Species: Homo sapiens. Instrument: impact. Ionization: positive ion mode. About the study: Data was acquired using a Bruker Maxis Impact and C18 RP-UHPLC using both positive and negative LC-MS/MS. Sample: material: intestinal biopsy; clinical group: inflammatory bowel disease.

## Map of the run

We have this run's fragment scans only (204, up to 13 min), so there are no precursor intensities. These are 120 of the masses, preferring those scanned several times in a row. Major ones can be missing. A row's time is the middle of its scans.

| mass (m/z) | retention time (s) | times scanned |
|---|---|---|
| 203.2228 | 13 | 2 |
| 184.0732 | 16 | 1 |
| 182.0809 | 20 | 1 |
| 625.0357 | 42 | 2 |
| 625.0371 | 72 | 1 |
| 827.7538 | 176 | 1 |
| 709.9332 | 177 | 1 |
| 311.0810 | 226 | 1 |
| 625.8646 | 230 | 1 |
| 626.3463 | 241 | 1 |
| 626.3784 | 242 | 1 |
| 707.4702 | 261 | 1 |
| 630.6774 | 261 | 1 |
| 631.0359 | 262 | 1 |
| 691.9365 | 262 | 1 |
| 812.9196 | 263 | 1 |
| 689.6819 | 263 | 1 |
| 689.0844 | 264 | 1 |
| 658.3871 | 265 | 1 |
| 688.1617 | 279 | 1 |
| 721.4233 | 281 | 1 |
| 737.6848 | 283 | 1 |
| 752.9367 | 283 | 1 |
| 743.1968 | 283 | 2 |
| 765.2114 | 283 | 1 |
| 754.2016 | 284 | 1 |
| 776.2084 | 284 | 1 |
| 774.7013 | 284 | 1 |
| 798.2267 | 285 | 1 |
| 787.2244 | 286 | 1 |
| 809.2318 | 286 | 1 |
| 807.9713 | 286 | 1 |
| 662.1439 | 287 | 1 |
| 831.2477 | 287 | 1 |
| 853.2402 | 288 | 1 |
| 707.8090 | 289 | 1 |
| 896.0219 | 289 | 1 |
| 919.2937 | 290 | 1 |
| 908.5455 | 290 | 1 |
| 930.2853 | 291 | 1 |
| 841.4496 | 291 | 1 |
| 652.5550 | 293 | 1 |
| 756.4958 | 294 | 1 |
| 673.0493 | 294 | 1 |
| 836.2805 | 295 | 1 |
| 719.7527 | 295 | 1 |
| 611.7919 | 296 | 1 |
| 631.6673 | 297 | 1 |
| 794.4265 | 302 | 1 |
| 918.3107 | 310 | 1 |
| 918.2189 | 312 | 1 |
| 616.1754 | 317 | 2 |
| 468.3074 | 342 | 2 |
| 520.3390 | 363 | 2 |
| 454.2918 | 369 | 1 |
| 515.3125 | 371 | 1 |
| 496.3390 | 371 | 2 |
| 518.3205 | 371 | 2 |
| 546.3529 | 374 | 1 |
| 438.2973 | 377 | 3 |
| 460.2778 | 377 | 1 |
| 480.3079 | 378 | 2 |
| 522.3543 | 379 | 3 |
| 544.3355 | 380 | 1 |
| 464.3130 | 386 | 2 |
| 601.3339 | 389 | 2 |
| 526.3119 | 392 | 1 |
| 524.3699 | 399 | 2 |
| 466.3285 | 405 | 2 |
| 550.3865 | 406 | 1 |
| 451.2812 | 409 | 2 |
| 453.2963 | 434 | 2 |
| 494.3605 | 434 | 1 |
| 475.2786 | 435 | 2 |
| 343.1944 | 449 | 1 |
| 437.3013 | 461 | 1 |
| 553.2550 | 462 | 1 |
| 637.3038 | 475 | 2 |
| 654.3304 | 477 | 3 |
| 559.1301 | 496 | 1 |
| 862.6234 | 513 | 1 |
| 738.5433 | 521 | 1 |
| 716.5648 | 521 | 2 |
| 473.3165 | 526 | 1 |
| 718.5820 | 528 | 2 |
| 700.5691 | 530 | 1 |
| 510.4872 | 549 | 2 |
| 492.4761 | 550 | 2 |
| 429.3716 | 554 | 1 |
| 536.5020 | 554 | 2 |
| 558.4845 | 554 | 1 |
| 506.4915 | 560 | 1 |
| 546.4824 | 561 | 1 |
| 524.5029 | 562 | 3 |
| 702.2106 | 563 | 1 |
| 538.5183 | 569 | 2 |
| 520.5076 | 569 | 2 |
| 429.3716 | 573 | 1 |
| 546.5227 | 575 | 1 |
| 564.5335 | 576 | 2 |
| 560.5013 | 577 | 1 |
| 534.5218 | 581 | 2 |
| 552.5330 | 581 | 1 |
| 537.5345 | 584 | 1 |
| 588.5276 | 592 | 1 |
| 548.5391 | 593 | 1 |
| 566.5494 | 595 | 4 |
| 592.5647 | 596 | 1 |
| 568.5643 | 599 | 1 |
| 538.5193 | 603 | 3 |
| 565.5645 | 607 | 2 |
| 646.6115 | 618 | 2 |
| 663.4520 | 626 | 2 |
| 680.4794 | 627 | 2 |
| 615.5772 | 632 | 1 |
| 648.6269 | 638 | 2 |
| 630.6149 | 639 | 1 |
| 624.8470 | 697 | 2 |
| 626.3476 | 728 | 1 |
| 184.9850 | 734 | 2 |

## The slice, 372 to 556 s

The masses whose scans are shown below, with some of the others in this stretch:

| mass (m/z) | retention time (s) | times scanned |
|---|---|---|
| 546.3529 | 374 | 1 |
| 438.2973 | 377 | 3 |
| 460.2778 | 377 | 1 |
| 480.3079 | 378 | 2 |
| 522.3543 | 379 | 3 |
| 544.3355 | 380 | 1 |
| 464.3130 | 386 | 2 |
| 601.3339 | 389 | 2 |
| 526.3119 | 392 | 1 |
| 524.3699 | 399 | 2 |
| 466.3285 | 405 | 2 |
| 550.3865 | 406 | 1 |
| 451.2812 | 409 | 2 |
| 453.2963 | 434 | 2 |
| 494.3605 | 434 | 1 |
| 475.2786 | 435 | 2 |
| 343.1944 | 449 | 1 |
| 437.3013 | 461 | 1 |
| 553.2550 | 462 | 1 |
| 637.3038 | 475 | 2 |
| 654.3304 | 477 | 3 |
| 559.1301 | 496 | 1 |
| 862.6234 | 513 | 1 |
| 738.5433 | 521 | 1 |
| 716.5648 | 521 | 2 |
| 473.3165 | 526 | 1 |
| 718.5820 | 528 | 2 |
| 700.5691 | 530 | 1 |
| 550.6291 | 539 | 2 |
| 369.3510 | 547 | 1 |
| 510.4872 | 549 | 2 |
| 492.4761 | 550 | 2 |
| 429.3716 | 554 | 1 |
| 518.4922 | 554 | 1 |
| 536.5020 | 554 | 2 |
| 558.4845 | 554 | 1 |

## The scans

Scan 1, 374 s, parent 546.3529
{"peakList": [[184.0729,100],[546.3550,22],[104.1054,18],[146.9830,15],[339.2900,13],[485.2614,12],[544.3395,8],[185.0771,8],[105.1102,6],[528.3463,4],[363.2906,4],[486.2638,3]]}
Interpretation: Likely the lipid LPC 20:3 (C28H52NO7P, [M+H]+).
Annotated peaks:
- 146.9830: C4H4O4P+
- 184.0729: C5H15NO4P+
- 339.2900: C21H39O3+
- 528.3463: C28H51NO6P+
- 546.3550: C28H53NO7P+ (precursor)

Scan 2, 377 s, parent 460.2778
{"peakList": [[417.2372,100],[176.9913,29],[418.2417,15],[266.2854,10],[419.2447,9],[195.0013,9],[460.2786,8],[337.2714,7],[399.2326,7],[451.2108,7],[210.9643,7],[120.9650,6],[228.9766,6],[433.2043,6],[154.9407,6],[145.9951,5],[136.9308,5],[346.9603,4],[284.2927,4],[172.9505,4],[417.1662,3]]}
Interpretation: Likely the lipid LPE O-16:1 (C21H44NO6P, [M+Na]+). Another ion of the same compound would help confirm this.
Annotated peaks:
- 176.9913: C3H7NaO5P+
- 337.2714: C19H38NaO3+
- 417.2372: C19H39NaO6P+
- 460.2786: C21H44NNaO6P+ (precursor)

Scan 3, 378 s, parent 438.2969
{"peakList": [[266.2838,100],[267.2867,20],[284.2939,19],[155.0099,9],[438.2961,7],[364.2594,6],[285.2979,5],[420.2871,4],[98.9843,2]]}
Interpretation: Elutes with scan 2, and together they fit one molecule, C21H44NO6P, as [M+Na]+ there and [M+H]+ here. Lipid LPE O-16:1 (C21H44NO6P, [M+H]+), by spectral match. Double-bond position and branching are not determined. Compound class: ether lysophosphatidylethanolamine.
Annotated peaks:
- 98.9843: H4O4P+
- 155.0099: C3H8O5P+
- 266.2838: C18H36N+
- 284.2939: C18H38NO+
- 364.2594: C18H39NO4P+
- 420.2871: C21H43NO5P+
- 438.2961: C21H45NO6P+ (precursor)

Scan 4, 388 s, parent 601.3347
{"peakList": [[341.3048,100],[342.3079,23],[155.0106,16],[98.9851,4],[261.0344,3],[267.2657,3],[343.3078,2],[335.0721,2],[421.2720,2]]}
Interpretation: Likely the lipid LPI 18:0 (C27H53O12P, [M+H]+).
Annotated peaks:
- 155.0106: C3H8O5P+
- 341.3048: C21H41O3+

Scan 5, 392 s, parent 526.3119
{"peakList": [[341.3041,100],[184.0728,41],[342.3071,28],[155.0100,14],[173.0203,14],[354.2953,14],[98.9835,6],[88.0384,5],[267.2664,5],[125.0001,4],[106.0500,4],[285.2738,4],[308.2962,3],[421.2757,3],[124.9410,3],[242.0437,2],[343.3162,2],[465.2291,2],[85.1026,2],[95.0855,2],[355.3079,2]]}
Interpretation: Tentatively the lipid LPS 18:0 (C24H48NO9P, [M+H]+).
Annotated peaks:
- 88.0384: C3H6NO2+
- 98.9835: H4O4P+
- 155.0100: C3H8O5P+
- 173.0203: C3H10O6P+
- 184.0728: C5H15NO4P+
- 341.3041: C21H41O3+

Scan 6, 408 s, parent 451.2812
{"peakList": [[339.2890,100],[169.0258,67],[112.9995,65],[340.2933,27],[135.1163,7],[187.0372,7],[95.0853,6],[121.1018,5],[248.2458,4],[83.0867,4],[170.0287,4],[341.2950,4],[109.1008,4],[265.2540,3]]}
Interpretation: [M+H]+ of C22H43O7P; a weak lead is CCCCCCCCC=CCCCCCCCC(=O)OCC(O)COP(=O)(O)OC or something close to it. Likely class: Glycerophospholipids.
Annotated peaks:
- 95.0853: C7H11+
- 112.9995: CH6O4P+
- 121.1018: C9H13+
- 135.1163: C10H15+
- 169.0258: C4H10O5P+
- 187.0372: C4H12O6P+
- 339.2890: C21H39O3+

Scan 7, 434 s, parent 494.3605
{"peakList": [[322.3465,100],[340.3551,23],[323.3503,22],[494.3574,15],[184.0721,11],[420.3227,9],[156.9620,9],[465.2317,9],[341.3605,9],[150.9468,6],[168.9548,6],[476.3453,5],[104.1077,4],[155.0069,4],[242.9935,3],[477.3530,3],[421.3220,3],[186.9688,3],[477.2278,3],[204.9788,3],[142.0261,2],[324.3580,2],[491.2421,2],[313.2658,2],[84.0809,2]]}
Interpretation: Ion C25H53NO6P+, likely [M+H]+ of C25H52NO6P; structure open. This scan alone may not settle the call.
Annotated peaks:
- 184.0721: C5H15NO4P+
- 322.3465: C22H44N+
- 420.3227: C22H47NO4P+
- 494.3574: C25H53NO6P+ (precursor)

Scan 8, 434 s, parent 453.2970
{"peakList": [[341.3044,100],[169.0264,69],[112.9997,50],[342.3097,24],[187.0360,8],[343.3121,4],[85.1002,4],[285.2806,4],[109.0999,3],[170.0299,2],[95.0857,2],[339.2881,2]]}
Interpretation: [M+H]+ of C22H45O7P; a weak lead is CCCCCCCCCCCCCCCCCC(=O)OCC(O)COP(=O)(O)OC or something close to it. Likely class: Glycerophospholipids.
Annotated peaks:
- 112.9997: CH6O4P+
- 169.0264: C4H10O5P+
- 187.0360: C4H12O6P+
- 341.3044: C21H41O3+

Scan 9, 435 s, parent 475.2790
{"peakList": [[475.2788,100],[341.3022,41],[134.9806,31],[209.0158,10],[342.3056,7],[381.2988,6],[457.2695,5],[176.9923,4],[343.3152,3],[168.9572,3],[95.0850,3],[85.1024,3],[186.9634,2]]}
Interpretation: Elutes with scan 8, and together they fit one molecule, C22H45O7P, as [M+H]+ there and [M+Na]+ here. That would make the ion C22H45NaO7P+.

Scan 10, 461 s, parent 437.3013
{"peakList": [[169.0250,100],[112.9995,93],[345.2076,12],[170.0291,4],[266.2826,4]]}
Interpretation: Ion formula probably C22H46O6P+. Another ion of the same compound would help confirm this.
Annotated peaks:
- 112.9995: CH6O4P+
- 169.0250: C4H10O5P+

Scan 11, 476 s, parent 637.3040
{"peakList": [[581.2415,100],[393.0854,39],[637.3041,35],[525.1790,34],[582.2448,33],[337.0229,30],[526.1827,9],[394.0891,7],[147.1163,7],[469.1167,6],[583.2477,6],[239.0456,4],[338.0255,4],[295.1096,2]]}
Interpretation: Ion formula probably C33H51O8P2+.
Annotated peaks:
- 147.1163: C11H15+
- 239.0456: C11H12O4P+
- 337.0229: C11H15O8P2+
- 393.0854: C15H23O8P2+
- 469.1167: C21H27O8P2+
- 525.1790: C25H35O8P2+
- 581.2415: C29H43O8P2+
- 637.3041: C33H51O8P2+ (precursor)
Chance of each structure for C33H50O8P2 [M+H]+:
- CC(C)(C)c1ccc(OP2(=O)OCC3(CO2)COP(=O)(Oc2ccc(C(C)(C)C)cc2C(C)(C)C)OC3)c(C(C)(C)C)c1 (47%)
- none of these (53%)

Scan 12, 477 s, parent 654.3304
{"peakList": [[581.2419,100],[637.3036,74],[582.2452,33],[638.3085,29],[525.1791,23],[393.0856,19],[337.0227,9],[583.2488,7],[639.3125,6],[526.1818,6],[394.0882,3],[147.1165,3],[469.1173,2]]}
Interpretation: Ion formula probably C33H54NO8P2+. The call may need more than this one scan.
Annotated peaks:
- 337.0227: C11H15O8P2+
- 393.0856: C15H23O8P2+
- 525.1791: C25H35O8P2+
- 581.2419: C29H43O8P2+
- 637.3036: C33H51O8P2+
Chance of each structure for C33H50O8P2 [M+NH4]+:
- CC(C)(C)c1ccc(OP2(=O)OCC3(CO2)COP(=O)(Oc2ccc(C(C)(C)C)cc2C(C)(C)C)OC3)c(C(C)(C)C)c1 (34%)
- none of these (66%)

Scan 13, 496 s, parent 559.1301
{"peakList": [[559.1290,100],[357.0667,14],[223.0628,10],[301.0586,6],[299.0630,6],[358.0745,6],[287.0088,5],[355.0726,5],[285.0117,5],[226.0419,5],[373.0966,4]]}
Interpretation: Likely siloxane background ion. This scan alone may not settle the call.

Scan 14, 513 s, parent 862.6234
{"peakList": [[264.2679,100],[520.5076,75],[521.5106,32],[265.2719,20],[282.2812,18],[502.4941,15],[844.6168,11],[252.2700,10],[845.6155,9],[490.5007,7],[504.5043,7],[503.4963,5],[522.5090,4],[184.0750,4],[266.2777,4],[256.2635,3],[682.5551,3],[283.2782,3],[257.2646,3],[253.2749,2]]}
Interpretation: Ion formula probably C46H88NO13+. The call may need more than this one scan.
Annotated peaks:
- 184.0750: C12H10NO+
- 264.2679: C18H34N+
- 520.5076: C34H66NO2+
- 844.6168: C46H86NO12+

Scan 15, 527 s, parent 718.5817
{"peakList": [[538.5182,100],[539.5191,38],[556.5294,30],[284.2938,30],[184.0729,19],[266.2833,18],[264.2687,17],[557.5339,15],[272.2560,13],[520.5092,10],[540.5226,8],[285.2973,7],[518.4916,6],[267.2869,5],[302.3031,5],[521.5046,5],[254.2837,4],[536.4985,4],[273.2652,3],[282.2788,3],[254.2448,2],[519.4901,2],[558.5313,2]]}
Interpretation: Likely the lipid HexCer 34:0;O3 (C40H79NO9, [M+H]+).
Annotated peaks:
- 264.2687: C18H34N+
- 266.2833: C18H36N+
- 284.2938: C18H38NO+
- 520.5092: C34H66NO2+
- 538.5182: C34H68NO3+
- 556.5294: C34H70NO4+

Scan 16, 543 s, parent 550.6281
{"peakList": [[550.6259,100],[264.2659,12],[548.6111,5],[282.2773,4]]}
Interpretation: Composition C38H80N+; not identified further.

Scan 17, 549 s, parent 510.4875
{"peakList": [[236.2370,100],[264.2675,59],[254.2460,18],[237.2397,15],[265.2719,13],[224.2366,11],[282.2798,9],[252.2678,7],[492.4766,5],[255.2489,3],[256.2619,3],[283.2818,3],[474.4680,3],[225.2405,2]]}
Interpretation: [M+H]+ of Cer 32:1;O2, C32H63NO3 (rule-based lipid annotation).
Annotated peaks:
- 224.2366: C15H30N+
- 236.2370: C16H30N+
- 252.2678: C17H34N+
- 264.2675: C18H34N+
- 282.2798: C18H36NO+
- 492.4766: C32H62NO2+

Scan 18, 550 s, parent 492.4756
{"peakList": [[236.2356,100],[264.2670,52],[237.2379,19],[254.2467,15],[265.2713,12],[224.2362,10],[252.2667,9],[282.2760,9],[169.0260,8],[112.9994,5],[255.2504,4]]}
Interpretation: Elutes with scan 17, and together they fit one molecule, C32H63NO3, as [M+H]+ there and [M+H-H2O]+ here. Fragments are those of a ceramide. Mass fits Cer 32:1;O2, C32H63NO3, as [M+H-H2O]+.
Annotated peaks:
- 224.2362: C15H30N+
- 254.2467: C16H32NO+

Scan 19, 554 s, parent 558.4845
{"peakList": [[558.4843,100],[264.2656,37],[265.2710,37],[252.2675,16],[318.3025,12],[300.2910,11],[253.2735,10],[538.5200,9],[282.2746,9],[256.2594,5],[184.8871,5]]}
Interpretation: Likely the lipid Cer 34:2;O2 (C34H65NO3, [M+Na]+).

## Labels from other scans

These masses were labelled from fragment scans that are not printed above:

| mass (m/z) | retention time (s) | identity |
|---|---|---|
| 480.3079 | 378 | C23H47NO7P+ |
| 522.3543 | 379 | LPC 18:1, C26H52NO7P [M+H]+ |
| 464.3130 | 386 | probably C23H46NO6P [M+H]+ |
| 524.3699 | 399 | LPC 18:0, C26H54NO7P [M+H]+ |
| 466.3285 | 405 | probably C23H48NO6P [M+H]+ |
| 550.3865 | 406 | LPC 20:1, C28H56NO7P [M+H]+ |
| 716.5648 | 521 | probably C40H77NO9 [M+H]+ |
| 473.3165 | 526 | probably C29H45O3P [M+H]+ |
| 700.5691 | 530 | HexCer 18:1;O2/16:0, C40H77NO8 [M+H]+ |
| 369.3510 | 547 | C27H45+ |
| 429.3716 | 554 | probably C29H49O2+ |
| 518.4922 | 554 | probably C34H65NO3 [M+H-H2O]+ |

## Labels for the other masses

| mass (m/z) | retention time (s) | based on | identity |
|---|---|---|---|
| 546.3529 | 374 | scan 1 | likely LPC 20:3, C28H52NO7P [M+H]+ |
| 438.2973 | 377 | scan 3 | putatively LPE O-16:1, C21H44NO6P [M+H]+ |
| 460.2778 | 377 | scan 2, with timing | probably [M+Na]+ of the molecule that gives 438.2973 (putatively LPE O-16:1) |
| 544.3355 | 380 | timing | probably [M+Na]+ of the molecule that gives 522.3543 (LPC 18:1) |
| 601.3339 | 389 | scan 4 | likely LPI 18:0, C27H53O12P [M+H]+ |
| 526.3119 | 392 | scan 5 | tentatively LPS 18:0, C24H48NO9P [M+H]+ |
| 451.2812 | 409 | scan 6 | tentatively CCCCCCCCC=CCCCCCCCC(=O)OCC(O)COP(=O)(O)OC or an isomer, C22H43O7P [M+H]+ |
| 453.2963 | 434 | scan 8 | tentatively CCCCCCCCCCCCCCCCCC(=O)OCC(O)COP(=O)(O)OC or an isomer, C22H45O7P [M+H]+ |
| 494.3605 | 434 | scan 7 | probably C25H52NO6P [M+H]+ |
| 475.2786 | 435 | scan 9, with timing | probably [M+Na]+ of the molecule that gives 453.2963 (tentatively CCCCCCCCCCCCCCCCCC(=O)OCC(O)COP(=O)(O)OC or an isomer) |
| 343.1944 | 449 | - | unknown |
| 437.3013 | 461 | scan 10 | tentatively C22H46O6P+ |
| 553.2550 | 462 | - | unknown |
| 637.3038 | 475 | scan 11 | tentatively C33H51O8P2+ |
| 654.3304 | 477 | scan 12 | tentatively C33H54NO8P2+ |
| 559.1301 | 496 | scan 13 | probably a siloxane background ion |
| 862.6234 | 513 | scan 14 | tentatively C46H88NO13+ |
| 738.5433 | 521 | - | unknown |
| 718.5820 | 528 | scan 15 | likely HexCer 34:0;O3, C40H79NO9 [M+H]+ |
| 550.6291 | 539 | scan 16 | probably C38H80N+ |
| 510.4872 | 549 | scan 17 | Cer 32:1;O2, C32H63NO3 [M+H]+ |
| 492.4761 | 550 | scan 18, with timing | probably [M+H-H2O]+ of the molecule that gives 510.4872 (Cer 32:1;O2) |
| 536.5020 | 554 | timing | probably [M+H]+ of the molecule that gives 558.4845 (likely Cer 34:2;O2) |
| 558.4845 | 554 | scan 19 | likely Cer 34:2;O2, C34H65NO3 [M+Na]+ |

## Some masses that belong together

- At 377 s, 2 masses probably come from one molecule, putatively LPE O-16:1 (C21H44NO6P): 438.2973 [M+H]+ and 460.2778 [M+Na]+.
- At 379 s, 2 masses probably come from one molecule, LPC 18:1 (C26H52NO7P): 522.3543 [M+H]+ and 544.3355 [M+Na]+.
- At 434 s, 2 masses probably come from one molecule, tentatively CCCCCCCCCCCCCCCCCC(=O)OCC(O)COP(=O)(O)OC or an isomer (C22H45O7P): 453.2963 [M+H]+ and 475.2786 [M+Na]+.
- At 549 s, 2 masses probably come from one molecule, Cer 32:1;O2 (C32H63NO3): 510.4872 [M+H]+ and 492.4761 [M+H-H2O]+.
- At 554 s, 2 masses probably come from one molecule, likely Cer 34:2;O2 (C34H65NO3): 558.4845 [M+Na]+ and 536.5020 [M+H]+.